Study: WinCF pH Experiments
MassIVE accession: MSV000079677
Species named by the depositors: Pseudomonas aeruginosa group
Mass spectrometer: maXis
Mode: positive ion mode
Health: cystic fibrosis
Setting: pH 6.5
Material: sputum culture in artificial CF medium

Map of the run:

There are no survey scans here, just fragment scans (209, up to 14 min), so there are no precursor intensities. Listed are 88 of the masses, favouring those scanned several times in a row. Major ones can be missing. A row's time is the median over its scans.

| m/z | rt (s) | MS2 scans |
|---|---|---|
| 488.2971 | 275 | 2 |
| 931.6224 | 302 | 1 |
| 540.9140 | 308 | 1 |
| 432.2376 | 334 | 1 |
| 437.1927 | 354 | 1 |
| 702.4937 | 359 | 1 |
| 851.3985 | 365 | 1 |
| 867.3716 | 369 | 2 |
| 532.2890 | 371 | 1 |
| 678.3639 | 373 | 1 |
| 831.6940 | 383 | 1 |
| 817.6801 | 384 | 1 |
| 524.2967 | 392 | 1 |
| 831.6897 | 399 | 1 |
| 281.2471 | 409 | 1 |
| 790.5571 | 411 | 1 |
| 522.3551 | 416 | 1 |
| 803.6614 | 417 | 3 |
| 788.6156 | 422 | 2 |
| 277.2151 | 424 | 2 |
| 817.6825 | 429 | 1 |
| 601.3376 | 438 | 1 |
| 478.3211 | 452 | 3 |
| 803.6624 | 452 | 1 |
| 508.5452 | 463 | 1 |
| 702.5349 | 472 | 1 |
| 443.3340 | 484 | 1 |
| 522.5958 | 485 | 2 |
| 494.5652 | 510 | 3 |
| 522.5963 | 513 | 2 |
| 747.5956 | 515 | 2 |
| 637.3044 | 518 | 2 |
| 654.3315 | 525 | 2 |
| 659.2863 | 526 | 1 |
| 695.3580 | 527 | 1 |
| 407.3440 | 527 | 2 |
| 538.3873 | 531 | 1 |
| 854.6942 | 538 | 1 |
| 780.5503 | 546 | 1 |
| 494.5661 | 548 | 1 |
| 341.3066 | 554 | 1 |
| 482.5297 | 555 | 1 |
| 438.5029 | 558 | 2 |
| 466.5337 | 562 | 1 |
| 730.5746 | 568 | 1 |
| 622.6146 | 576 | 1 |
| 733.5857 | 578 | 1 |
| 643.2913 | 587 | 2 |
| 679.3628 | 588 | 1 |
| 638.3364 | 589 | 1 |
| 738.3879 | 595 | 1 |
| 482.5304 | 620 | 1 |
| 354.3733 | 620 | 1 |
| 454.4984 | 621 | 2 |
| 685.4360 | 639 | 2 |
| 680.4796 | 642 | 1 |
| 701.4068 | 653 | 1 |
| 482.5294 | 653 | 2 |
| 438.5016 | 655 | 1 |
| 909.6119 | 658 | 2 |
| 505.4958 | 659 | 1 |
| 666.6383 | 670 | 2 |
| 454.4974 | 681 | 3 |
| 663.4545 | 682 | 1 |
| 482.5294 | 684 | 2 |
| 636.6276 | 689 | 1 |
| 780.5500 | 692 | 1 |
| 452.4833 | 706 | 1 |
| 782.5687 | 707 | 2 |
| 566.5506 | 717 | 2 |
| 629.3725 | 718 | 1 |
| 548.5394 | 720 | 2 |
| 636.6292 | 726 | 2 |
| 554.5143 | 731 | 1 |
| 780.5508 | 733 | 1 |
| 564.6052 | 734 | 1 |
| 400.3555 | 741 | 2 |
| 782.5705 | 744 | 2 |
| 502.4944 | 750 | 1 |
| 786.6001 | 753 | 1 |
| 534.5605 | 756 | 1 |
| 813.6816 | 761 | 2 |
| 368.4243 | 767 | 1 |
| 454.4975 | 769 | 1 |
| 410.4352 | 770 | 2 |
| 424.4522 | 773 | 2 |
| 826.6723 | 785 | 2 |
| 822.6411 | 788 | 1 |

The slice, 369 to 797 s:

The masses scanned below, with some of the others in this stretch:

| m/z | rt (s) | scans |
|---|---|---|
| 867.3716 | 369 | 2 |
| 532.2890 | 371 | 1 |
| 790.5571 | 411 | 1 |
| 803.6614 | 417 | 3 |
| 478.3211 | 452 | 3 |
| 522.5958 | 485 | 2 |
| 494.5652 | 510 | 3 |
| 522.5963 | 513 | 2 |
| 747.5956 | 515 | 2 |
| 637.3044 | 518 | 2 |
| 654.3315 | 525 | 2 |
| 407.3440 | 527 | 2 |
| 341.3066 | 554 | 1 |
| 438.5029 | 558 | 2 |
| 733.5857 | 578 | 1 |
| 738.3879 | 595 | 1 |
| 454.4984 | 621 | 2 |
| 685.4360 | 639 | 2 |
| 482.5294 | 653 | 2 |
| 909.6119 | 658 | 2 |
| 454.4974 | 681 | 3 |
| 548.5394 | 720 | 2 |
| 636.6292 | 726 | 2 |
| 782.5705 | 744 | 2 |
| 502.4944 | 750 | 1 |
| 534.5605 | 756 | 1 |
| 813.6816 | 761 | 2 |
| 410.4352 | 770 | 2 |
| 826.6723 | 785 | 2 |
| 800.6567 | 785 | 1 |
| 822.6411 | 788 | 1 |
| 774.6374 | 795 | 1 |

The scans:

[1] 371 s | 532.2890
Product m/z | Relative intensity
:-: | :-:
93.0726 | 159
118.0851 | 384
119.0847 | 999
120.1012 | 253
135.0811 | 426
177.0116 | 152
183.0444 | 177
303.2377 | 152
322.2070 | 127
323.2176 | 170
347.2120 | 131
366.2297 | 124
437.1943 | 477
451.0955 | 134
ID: Fragments with one fitting formula: 135.0811 C9H11O+, 120.1012 C5H14NO2+, 119.0847 C9H11+, 118.0851 C5H12NO2+.

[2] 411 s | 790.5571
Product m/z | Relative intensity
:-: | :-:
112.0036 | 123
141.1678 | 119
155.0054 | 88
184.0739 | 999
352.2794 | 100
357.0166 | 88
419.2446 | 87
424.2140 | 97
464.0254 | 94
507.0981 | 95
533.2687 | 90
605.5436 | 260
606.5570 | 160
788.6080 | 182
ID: Tentative composition C42H81NO10P+.
Peaks: m/z 112.0036 C4H2NO3+ | m/z 606.5570 C35H77NO4P+

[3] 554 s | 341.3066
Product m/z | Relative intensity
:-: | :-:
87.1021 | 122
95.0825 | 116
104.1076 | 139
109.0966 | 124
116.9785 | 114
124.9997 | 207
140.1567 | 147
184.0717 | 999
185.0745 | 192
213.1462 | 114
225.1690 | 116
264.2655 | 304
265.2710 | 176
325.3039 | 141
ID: Fragments with one fitting formula: 104.1076 C5H14NO+.

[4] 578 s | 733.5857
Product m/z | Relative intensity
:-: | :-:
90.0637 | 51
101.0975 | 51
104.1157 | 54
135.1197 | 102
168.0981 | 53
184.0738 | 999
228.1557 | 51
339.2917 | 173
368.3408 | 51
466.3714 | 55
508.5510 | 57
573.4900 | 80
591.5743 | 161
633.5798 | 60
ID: Tentative composition C40H82N2O7P+.
Peaks: m/z 573.4900 C37H65O4+

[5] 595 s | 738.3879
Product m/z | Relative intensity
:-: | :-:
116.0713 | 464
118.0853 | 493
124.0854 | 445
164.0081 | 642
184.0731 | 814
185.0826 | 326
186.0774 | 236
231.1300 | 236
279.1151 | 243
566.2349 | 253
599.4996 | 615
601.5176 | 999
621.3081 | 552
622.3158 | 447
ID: Fragments with one fitting formula: 118.0853 C5H12NO2+, 116.0713 C5H10NO2+.

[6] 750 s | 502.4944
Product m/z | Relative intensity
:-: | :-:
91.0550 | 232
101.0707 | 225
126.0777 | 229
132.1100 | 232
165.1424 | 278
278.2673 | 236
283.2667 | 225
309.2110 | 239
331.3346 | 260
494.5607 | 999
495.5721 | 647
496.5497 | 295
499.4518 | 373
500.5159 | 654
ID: Fragments with one fitting formula: 101.0707 C4H9N2O+, 91.0550 C7H7+. Often a marker: 91.0550 (benzyl or tropylium); isomers are possible.

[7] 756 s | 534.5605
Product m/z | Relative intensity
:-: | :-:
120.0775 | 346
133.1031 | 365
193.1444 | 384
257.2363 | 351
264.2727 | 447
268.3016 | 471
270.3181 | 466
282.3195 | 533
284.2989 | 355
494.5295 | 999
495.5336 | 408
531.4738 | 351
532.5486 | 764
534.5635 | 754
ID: No annotation.

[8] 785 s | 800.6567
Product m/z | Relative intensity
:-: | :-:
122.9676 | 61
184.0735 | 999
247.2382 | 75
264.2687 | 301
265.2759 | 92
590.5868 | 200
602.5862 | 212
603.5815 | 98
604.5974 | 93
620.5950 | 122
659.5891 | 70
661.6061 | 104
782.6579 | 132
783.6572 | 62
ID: ether phosphatidylcholine; PC O-38:2; C46H90NO7P; [M+H]+. Sum composition; the individual chains are not resolved.
Peaks: m/z 264.2687 C18H34N+ | m/z 590.5868 C39H76NO2+ | m/z 602.5862 C40H76NO2+ | m/z 603.5815 C37H80O3P+ | m/z 620.5950 C40H78NO3+

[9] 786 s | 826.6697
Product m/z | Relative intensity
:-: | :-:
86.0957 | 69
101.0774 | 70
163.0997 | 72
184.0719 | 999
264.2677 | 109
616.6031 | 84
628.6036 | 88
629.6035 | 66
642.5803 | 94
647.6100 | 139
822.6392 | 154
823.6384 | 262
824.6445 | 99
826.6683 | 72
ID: Level 3: PC O-40:3 | C48H92NO7P | [M+H]+.
Peaks: m/z 86.0957 C5H12N+ | m/z 264.2677 C18H34N+ | m/z 616.6031 C41H78NO2+ | m/z 628.6036 C42H78NO2+ | m/z 642.5803 C42H76NO3+ | m/z 826.6683 precursor

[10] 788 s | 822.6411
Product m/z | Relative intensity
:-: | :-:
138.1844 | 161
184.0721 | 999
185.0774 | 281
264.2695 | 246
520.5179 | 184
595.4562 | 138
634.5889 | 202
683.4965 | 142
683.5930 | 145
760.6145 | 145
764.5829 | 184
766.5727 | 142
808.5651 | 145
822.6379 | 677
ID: Appears at about the same time as scan 8, and together they fit one molecule, C46H90NO7P, as [M+H]+ there and [M+Na]+ here. From this scan alone: Lipid: PC O-40:5 (C48H88NO7P, [M+H]+).
Peaks: m/z 264.2695 C18H34N+ | m/z 683.4965 C39H72O7P+ | m/z 683.5930 C45H79O4+ | m/z 760.6145 C47H85O5P+• | m/z 766.5727 C44H81NO7P+ | m/z 822.6379 precursor

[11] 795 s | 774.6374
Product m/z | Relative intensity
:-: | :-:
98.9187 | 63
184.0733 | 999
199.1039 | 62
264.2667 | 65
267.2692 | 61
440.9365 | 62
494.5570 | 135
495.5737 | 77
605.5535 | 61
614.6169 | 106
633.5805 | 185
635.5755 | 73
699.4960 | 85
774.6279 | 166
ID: Lipid: PC O-36:1 (C44H88NO7P, [M+H]+). Sum composition; the individual chains are not resolved.
Peaks: m/z 264.2667 C18H34N+ | m/z 267.2692 C18H35O+ | m/z 633.5805 C41H77O4+ | m/z 774.6279 precursor

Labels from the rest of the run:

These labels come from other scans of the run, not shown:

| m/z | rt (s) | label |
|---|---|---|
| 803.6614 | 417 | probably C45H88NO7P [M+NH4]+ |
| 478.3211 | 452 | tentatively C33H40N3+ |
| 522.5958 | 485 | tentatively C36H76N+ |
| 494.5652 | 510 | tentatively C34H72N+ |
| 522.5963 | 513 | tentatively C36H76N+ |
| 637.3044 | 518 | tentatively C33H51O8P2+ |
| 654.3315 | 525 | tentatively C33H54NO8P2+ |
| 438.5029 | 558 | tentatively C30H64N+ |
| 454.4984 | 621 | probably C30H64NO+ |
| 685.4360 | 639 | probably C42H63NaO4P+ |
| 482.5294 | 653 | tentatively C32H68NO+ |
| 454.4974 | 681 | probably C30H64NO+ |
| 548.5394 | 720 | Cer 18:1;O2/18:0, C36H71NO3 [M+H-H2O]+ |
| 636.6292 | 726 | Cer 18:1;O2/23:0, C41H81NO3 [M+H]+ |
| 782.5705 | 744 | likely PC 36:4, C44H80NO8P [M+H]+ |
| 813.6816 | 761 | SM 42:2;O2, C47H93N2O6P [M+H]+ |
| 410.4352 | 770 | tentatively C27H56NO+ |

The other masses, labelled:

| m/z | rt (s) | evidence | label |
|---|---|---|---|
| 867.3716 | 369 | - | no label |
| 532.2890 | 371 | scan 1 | no label |
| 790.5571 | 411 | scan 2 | tentatively C42H81NO10P+ |
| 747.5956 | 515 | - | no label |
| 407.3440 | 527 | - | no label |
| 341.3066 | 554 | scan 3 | no label |
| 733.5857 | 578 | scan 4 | tentatively C40H82N2O7P+ |
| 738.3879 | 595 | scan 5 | no label |
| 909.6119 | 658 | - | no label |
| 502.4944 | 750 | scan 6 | no label |
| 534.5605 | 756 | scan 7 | no label |
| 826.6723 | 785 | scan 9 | PC O-40:3, C48H92NO7P [M+H]+ |
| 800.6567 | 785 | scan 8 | PC O-38:2, C46H90NO7P [M+H]+ |
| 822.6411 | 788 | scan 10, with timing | PC O-40:5, C48H88NO7P [M+H]+, though it may just be [M+Na]+ of the molecule that gives 800.6567 (PC O-38:2) |
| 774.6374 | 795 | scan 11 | PC O-36:1, C44H88NO7P [M+H]+ |